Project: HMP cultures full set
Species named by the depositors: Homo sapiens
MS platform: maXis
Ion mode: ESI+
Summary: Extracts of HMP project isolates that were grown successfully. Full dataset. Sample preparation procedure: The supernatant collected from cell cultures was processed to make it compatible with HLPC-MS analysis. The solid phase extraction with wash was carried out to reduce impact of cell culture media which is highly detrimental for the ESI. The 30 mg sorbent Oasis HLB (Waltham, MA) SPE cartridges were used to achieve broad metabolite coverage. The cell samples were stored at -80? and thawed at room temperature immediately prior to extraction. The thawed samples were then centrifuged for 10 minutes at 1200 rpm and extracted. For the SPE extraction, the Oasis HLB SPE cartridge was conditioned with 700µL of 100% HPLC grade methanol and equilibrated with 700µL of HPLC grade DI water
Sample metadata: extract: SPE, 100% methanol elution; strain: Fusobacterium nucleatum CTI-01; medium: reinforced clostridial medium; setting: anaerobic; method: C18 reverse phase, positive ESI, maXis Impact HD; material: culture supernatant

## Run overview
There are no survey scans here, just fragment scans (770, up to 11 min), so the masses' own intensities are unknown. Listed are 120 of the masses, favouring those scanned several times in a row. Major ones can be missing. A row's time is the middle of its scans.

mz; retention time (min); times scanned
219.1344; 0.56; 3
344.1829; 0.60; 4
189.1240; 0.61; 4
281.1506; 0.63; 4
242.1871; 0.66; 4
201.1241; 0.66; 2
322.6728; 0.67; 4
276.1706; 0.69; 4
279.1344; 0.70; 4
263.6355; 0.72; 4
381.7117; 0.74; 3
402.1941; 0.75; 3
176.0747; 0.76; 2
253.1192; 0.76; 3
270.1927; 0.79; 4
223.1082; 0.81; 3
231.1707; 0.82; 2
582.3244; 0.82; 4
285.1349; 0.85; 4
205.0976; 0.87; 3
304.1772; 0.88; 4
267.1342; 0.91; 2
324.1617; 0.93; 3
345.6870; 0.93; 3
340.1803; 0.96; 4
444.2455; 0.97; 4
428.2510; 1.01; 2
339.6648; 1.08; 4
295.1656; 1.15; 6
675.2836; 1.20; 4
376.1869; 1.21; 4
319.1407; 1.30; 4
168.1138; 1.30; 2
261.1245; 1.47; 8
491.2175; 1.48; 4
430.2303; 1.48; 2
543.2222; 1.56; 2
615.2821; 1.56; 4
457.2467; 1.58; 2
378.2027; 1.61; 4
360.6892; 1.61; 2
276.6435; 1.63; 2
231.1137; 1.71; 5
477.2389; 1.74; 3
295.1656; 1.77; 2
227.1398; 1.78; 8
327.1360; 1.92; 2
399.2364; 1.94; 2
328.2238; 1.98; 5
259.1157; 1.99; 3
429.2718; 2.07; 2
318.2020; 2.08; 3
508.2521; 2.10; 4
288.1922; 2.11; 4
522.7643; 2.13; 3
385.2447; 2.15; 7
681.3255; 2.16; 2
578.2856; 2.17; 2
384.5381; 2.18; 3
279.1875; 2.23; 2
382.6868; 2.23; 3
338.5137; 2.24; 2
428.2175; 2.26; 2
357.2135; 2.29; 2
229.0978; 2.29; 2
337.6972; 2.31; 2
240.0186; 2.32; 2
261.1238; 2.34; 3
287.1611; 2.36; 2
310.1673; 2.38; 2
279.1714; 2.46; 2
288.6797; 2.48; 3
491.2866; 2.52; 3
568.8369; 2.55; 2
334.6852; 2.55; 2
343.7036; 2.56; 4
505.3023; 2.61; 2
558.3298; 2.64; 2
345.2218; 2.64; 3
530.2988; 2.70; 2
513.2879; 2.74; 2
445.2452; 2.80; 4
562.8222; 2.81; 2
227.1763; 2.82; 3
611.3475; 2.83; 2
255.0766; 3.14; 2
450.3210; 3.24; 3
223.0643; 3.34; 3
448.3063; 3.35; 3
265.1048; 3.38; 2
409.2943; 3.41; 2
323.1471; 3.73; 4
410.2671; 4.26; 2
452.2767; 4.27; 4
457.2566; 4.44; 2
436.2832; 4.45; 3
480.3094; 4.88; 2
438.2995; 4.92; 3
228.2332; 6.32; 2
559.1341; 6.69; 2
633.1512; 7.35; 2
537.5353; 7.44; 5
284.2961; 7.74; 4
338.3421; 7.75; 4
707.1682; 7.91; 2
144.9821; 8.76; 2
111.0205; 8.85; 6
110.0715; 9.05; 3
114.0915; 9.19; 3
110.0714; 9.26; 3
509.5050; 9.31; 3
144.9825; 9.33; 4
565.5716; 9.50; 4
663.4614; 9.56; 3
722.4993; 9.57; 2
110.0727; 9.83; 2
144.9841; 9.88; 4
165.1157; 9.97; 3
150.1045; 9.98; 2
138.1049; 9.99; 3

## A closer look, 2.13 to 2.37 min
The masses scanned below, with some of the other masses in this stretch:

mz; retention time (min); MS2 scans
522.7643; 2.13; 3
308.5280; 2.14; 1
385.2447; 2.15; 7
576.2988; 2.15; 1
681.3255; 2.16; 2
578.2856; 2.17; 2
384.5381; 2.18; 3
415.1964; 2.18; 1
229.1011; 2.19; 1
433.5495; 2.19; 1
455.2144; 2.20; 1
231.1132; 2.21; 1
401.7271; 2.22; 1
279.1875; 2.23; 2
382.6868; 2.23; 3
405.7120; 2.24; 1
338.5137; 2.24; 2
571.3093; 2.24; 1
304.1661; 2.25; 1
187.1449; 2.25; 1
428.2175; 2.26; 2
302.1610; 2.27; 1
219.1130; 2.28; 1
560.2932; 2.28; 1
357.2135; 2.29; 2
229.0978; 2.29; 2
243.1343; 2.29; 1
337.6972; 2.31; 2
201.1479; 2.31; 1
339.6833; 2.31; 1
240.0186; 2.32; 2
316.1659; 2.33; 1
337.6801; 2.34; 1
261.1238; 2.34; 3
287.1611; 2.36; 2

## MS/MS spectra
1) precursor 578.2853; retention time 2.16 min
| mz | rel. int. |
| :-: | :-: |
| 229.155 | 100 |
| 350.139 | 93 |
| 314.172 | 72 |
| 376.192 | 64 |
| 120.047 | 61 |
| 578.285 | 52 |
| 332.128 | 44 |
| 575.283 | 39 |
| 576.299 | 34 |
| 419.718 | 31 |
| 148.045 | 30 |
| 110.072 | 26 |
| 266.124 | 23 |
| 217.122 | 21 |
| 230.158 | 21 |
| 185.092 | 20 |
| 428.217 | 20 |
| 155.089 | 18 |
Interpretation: Ion C24H44N5O9S+, likely [M+H]+ of C24H43N5O9S; structure open.
Ranked candidates for C24H43N5O9S [M+H]+:
  CC(C)CC(NC(=O)C1CCCN1C(=O)C(CCS(C)=O)NC(=O)C(NC(=O)C(N)C(C)O)C(C)O)C(=O)O (in silico) 7%
  CCC(C)C(NC(=O)C1CCCN1C(=O)C(CCS(C)=O)NC(=O)C(NC(=O)C(N)C(C)O)C(C)O)C(=O)O (in silico) 3%
  other 90%
Fragment ions:
  578.285 precursor
  350.139 C13H24N3O6S+
  332.128 C13H22N3O5S+
  314.172 C14H24N3O5+
  229.155 C11H21N2O3+
  217.122 C14H17O2+
  185.092 C8H13N2O3+
  155.089 C9H15S+
  120.047 C4H10NOS+
  110.072 C5H8N3+

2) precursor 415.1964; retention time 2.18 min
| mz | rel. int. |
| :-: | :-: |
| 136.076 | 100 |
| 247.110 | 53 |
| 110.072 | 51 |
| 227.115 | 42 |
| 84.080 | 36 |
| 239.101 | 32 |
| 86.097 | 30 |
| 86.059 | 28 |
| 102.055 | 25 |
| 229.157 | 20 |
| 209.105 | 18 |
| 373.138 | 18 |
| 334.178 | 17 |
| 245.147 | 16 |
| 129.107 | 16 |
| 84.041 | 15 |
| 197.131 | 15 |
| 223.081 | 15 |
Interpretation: Ion C21H27N4O5+, likely [M+H]+ of C21H26N4O5; structure open. A better scan would help confirm this.
Fragment ions:
  247.110 C13H15N2O3+
  229.157 C11H21N2O3+
  227.115 C9H15N4O3+
  223.081 C9H11N4O3+
  209.105 C11H15NO3+•
  136.076 C8H10NO+
  110.072 C5H8N3+
  102.055 C4H8NO2+
  86.097 C5H12N+
  84.080 C5H10N+

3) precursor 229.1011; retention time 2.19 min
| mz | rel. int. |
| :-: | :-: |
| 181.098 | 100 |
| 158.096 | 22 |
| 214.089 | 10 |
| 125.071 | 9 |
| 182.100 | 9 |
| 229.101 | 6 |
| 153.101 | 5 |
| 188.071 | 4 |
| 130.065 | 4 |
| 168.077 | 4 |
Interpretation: [M+H]+ of C10H16N2O2S; a weak lead is cyclo(methionylpropyl), CSCCC1NC(=O)C2CCCN2C1=O or something close to it. Class: Carboxylic acids and derivatives.
Fragment ions:
  229.101 precursor
  181.098 C9H13N2O2+
  153.101 C8H13N2O+
  130.065 C9H8N+
  125.071 C6H9N2O+

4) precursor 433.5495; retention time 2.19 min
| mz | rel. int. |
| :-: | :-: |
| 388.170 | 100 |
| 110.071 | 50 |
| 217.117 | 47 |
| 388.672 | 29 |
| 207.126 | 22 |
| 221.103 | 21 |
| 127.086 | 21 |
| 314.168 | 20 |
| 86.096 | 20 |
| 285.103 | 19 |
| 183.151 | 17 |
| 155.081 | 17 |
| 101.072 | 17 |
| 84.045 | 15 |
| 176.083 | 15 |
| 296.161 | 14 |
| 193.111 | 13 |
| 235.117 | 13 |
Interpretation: Low-mass fragments fit 101.072 C4H9N2O+, 86.096 C5H12N+, 84.045 C4H6NO+. No confident formula. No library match.

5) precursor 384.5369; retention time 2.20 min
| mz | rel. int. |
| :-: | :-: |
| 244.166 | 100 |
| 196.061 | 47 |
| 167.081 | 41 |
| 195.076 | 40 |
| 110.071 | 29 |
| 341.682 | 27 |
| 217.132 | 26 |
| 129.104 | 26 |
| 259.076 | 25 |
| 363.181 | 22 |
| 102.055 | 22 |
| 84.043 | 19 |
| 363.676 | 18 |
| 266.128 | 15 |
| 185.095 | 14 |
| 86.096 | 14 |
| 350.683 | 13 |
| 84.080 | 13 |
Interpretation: Low-mass fragments fit 129.104 C6H13N2O+, 102.055 C4H8NO2+, 86.096 C5H12N+, 84.080 C5H10N+. No confident formula. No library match.

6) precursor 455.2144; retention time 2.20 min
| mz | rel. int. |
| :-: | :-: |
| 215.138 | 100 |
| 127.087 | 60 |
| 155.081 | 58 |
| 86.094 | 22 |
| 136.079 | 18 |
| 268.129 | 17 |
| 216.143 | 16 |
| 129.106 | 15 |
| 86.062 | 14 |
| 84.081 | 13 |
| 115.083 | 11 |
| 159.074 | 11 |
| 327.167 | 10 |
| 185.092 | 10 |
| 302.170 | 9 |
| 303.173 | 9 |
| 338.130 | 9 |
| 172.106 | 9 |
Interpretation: Ion formula probably C20H31N4O8+. A better scan would help confirm this.
Fragment ions:
  327.167 C14H23N4O5+
  302.170 C13H24N3O5+
  268.129 C12H18N3O4+
  215.138 C10H19N2O3+
  185.092 C8H13N2O3+
  155.081 C7H11N2O2+
  127.087 C6H11N2O+
  84.081 C5H10N+

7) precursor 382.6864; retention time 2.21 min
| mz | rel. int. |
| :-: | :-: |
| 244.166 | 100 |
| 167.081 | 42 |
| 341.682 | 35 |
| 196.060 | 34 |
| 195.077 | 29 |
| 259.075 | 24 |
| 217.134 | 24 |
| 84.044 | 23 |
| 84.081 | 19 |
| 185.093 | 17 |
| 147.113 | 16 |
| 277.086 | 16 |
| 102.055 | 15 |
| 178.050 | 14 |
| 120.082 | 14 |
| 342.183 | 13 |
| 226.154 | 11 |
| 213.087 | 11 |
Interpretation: Low-mass fragments fit 102.055 C4H8NO2+, 84.081 C5H10N+, 84.044 C4H6NO+. No confident formula. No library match.

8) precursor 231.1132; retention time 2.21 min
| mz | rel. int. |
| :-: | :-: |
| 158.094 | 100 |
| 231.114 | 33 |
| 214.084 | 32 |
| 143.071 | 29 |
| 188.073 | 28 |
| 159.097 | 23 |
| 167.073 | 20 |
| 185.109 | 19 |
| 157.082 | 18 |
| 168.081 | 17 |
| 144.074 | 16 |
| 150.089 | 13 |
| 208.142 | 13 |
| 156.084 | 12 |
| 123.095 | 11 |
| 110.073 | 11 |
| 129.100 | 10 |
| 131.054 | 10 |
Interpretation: Ion C13H15N2O2+, likely [M+H]+ of C13H14N2O2; structure open. Much of the strong signal is not assigned to this ion.

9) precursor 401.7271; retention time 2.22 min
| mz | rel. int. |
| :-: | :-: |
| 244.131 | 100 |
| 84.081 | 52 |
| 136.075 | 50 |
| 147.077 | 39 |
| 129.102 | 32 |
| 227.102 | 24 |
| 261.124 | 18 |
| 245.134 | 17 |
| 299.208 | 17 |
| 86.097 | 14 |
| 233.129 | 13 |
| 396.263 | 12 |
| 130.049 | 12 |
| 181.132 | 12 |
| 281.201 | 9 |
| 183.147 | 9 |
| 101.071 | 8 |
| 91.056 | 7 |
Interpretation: Low-mass fragments fit 101.071 C4H9N2O+, 86.097 C5H12N+, 84.081 C5H10N+. No confident formula. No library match.

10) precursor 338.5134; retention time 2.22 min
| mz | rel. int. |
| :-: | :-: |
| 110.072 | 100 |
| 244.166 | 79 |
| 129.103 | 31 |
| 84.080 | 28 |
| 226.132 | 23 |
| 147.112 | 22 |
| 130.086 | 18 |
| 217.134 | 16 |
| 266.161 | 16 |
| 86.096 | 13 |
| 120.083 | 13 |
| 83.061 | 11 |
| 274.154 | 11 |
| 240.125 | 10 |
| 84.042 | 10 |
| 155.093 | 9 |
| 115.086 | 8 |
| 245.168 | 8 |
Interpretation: Low-mass fragments fit 129.103 C6H13N2O+, 115.086 C5H11N2O+, 86.096 C5H12N+, 84.080 C5H10N+, 83.061 C4H7N2+. No confident formula. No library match.

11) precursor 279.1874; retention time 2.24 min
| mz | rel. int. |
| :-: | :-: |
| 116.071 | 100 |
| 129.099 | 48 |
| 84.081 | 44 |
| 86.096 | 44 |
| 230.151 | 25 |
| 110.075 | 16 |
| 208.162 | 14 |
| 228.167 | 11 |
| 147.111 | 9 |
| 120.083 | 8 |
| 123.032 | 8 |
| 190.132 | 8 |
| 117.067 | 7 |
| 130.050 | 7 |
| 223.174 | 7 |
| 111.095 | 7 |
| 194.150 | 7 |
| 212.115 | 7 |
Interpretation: Ion formula probably C19H23N2+. A better scan would help confirm this. Much of the strong signal is not assigned to this ion.

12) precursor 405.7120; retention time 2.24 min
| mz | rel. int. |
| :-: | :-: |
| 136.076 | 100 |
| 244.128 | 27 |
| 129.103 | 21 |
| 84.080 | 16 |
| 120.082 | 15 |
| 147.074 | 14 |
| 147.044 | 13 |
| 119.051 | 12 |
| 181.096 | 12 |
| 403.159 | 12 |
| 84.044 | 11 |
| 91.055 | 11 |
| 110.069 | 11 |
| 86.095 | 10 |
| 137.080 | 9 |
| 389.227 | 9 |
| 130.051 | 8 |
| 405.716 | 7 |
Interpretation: Low-mass fragments fit 130.051 C5H8NO3+, 129.103 C6H13N2O+, 120.082 C8H10N+, 91.055 C7H7+, 86.095 C5H12N+, 84.080 C5H10N+, 84.044 C4H6NO+. No confident formula. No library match.

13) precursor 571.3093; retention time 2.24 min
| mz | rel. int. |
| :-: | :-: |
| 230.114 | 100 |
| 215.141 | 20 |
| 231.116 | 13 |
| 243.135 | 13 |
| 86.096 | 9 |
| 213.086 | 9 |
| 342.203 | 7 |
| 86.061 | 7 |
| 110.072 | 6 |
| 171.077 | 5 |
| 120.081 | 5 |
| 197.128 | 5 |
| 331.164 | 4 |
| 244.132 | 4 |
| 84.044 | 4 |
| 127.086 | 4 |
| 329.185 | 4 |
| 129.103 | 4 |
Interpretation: Ion formula probably C25H43N6O9+.
Ranked candidates for C25H42N6O9 [M+H]+:
  CCC(C)C(NC(=O)C(N)CCC(=O)O)C(=O)NC(C(=O)N1CCCC1C(=O)NC(CC(N)=O)C(=O)O)C(C)C 29%
  other 71%
Fragment ions:
  342.203 C16H28N3O5+
  331.164 C18H23N2O4+
  329.185 C19H25N2O3+
  230.114 C9H16N3O4+
  215.141 C10H19N2O3+
  213.086 C9H13N2O4+
  197.128 C10H17N2O2+
  171.077 C7H11N2O3+
  127.086 C6H11N2O+
  120.081 C8H10N+
  110.072 C5H8N3+
  86.096 C5H12N+
  86.061 C4H8NO+
  84.044 C4H6NO+

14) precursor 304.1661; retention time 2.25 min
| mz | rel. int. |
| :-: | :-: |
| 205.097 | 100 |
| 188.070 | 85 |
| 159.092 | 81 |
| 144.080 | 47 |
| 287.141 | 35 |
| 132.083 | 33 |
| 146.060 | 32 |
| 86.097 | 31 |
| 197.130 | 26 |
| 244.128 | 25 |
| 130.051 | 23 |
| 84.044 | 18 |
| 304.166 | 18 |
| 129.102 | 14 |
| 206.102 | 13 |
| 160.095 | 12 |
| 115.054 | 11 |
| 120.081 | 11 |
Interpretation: [M+H]+ of C16H21N3O3; a weak lead is tryptophylvaline, CC(C)C(NC(=O)C(N)Cc1c[nH]c2ccccc12)C(=O)O or something close to it.
Fragment ions:
  304.166 precursor
  287.141 C16H19N2O3+
  205.097 C11H13N2O2+
  197.130 C10H17N2O2+
  188.070 C11H10NO2+
  159.092 C10H11N2+
  146.060 C9H8NO+
  144.080 C10H10N+
  130.051 C5H8NO3+
  129.102 C6H13N2O+
  120.081 C8H10N+
  115.054 C9H7+
  86.097 C5H12N+
  84.044 C4H6NO+

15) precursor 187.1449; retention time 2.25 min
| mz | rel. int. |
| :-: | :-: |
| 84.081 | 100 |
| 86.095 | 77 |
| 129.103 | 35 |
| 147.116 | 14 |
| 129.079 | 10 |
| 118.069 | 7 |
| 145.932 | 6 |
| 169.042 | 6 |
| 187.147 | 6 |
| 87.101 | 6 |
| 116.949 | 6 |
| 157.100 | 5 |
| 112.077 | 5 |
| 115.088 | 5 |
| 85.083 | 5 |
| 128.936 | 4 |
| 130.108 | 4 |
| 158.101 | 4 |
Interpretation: The ion is C9H19N2O2+. A better scan would help confirm this.
Fragment ions:
  129.103 C6H13N2O+
  112.077 C6H10NO+
  86.095 C5H12N+
  84.081 C5H10N+

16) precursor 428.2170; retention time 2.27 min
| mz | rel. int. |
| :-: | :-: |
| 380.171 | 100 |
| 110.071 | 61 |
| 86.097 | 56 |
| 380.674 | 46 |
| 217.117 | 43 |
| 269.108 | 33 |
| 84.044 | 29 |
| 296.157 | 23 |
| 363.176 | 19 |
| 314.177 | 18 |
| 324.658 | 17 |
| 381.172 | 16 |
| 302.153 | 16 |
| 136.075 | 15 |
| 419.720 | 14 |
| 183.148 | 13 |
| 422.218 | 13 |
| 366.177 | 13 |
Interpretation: Low-mass fragments fit 86.097 C5H12N+, 84.044 C4H6NO+. No confident formula. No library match.

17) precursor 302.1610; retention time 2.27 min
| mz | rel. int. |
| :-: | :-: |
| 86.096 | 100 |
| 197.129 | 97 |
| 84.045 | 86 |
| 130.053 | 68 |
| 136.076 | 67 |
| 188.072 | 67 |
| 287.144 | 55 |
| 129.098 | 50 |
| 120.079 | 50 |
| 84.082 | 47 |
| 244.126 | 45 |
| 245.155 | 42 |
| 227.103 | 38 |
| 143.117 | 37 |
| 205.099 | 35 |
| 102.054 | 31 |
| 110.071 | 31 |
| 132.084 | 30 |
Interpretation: Low-mass fragments fit 102.054 C4H8NO2+, 86.096 C5H12N+, 84.082 C5H10N+, 84.045 C4H6NO+. No confident formula. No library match.

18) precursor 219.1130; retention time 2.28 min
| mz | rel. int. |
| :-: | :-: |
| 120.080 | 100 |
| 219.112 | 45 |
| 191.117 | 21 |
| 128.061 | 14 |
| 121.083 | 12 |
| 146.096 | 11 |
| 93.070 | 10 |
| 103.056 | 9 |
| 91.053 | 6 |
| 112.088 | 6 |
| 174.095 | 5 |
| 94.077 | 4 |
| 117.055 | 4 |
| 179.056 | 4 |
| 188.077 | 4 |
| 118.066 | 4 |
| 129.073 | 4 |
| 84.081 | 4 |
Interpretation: [M+H]+ of C12H14N2O2; a weak lead is Cyclo(L-Phe-Ala), CC1NC(=O)C(Cc2ccccc2)NC1=O or something close to it.
Fragment ions:
  219.112 precursor
  191.117 C11H15N2O+
  146.096 C10H12N+
  128.061 C10H8+•
  120.080 C8H10N+
  93.070 C7H9+

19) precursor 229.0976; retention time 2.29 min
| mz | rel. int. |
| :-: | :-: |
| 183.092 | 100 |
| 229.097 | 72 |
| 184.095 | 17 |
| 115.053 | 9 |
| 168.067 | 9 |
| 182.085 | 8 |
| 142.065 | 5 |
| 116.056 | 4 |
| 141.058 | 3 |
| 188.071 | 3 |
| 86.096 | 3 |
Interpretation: Likely CC1=NC(C(=O)O)Cc2c1[nH]c1ccccc21 (C13H12N2O2, [M+H]+).
Ranked candidates for C13H12N2O2 [M+H]+:
  CC1=NC(C(=O)O)Cc2c1[nH]c1ccccc21 70%
  other 30%
Fragment ions:
  229.097 precursor
  183.092 C12H11N2+
  142.065 C10H8N+
  115.053 C9H7+

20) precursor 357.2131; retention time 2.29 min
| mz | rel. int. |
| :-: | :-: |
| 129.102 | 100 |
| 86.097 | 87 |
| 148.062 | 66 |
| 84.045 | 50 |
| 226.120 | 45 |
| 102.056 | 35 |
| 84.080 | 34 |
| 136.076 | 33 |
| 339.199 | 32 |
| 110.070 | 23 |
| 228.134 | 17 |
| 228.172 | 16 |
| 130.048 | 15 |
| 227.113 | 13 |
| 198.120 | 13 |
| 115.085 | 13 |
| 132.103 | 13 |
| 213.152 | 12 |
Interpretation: Ion C16H29N4O5+, likely [M+H]+ of C16H28N4O5; structure open.
Fragment ions:
  228.172 C11H22N3O2+
  228.134 C10H18N3O3+
  227.113 C9H15N4O3+
  226.120 C10H16N3O3+
  213.152 C15H19N+•
  148.062 C8H8N2O+•
  136.076 C8H10NO+
  132.103 C6H14NO2+
  129.102 C6H13N2O+
  110.070 C5H8N3+
  102.056 C4H8NO2+
  86.097 C5H12N+
  84.080 C5H10N+
  84.045 C4H6NO+

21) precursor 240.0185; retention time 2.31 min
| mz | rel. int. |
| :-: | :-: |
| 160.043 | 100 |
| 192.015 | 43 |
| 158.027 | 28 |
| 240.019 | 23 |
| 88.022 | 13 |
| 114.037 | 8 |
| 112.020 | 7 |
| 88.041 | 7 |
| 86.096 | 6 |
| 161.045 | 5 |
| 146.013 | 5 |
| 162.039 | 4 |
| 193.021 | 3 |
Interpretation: Ion C7H14NO2S3+, likely [M+H]+ of C7H13NO2S3; structure open.
Fragment ions:
  240.019 precursor
  192.015 C6H10NO2S2+
  160.043 C6H10NO2S+
  158.027 C6H8NO2S+
  114.037 C5H8NS+
  112.020 C5H6NS+
  88.041 C3H6NO2+
  88.022 C3H6NS+
  86.096 C5H12N+

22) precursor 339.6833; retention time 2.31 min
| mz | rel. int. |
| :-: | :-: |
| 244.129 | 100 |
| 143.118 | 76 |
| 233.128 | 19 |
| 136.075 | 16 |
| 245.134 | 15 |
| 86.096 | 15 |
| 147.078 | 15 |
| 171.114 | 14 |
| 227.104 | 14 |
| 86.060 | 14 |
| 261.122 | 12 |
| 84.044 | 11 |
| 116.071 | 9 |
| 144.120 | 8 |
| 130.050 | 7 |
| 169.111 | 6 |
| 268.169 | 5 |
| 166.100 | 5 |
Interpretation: Low-mass fragments fit 130.050 C5H8NO3+, 116.071 C5H10NO2+, 86.096 C5H12N+, 86.060 C4H8NO+, 84.044 C4H6NO+. No confident formula. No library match.

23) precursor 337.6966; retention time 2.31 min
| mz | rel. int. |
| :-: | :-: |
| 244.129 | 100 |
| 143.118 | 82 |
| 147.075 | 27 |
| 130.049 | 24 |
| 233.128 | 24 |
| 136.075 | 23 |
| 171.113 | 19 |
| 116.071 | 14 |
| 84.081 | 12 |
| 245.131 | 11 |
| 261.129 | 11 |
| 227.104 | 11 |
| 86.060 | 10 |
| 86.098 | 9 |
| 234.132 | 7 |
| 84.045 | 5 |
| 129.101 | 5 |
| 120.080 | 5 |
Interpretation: Low-mass fragments fit 116.071 C5H10NO2+, 86.098 C5H12N+, 86.060 C4H8NO+, 84.081 C5H10N+, 84.045 C4H6NO+. No confident formula. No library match.

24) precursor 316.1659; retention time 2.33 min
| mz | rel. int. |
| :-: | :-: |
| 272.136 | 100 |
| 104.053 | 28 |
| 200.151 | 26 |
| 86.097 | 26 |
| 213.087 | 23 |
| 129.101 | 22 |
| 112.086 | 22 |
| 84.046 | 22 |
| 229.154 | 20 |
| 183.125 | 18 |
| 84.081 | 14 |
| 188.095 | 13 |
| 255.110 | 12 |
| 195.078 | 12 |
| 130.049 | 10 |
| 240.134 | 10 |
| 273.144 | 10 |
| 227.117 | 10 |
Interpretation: Low-mass fragments fit 86.097 C5H12N+, 84.081 C5H10N+. No confident formula. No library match.

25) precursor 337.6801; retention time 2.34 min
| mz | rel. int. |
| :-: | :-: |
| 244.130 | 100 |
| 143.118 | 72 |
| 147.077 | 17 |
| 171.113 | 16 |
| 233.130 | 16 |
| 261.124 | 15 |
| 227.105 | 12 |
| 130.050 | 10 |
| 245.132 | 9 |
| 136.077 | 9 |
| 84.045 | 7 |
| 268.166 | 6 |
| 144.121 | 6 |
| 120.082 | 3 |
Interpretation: Low-mass fragments fit 130.050 C5H8NO3+, 84.045 C4H6NO+. No confident formula. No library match.

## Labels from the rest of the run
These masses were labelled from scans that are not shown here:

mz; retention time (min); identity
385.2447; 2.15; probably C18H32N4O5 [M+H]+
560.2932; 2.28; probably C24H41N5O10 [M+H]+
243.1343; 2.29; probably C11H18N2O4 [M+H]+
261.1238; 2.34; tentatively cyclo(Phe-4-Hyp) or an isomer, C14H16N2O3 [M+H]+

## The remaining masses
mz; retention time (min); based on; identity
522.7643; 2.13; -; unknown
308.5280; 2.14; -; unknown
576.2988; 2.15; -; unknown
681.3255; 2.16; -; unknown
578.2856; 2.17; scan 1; probably C24H43N5O9S [M+H]+
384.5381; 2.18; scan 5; unknown
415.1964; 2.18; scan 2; probably C21H26N4O5 [M+H]+
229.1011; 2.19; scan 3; tentatively cyclo(methionylpropyl) or an isomer, C10H16N2O2S [M+H]+
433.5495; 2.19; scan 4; unknown
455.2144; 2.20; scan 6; tentatively C20H31N4O8+
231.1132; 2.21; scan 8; probably C13H14N2O2 [M+H]+ (the spectrum may be mixed)
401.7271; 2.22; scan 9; unknown
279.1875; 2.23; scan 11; tentatively C19H23N2+ (the spectrum may be mixed)
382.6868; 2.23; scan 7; unknown
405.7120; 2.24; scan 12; unknown
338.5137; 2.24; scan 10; unknown
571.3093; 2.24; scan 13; tentatively C25H43N6O9+
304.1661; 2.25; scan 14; tentatively tryptophylvaline or an isomer, C16H21N3O3 [M+H]+
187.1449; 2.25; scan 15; probably C9H19N2O2+
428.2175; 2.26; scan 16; unknown
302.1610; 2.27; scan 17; unknown
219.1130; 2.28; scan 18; tentatively Cyclo(L-Phe-Ala) or an isomer, C12H14N2O2 [M+H]+
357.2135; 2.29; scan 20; probably C16H28N4O5 [M+H]+
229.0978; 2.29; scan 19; likely CC1=NC(C(=O)O)Cc2c1[nH]c1ccccc21, C13H12N2O2 [M+H]+
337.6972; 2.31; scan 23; unknown
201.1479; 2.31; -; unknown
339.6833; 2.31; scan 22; unknown
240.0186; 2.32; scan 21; probably C7H13NO2S3 [M+H]+
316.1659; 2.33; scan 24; unknown
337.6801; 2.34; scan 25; unknown
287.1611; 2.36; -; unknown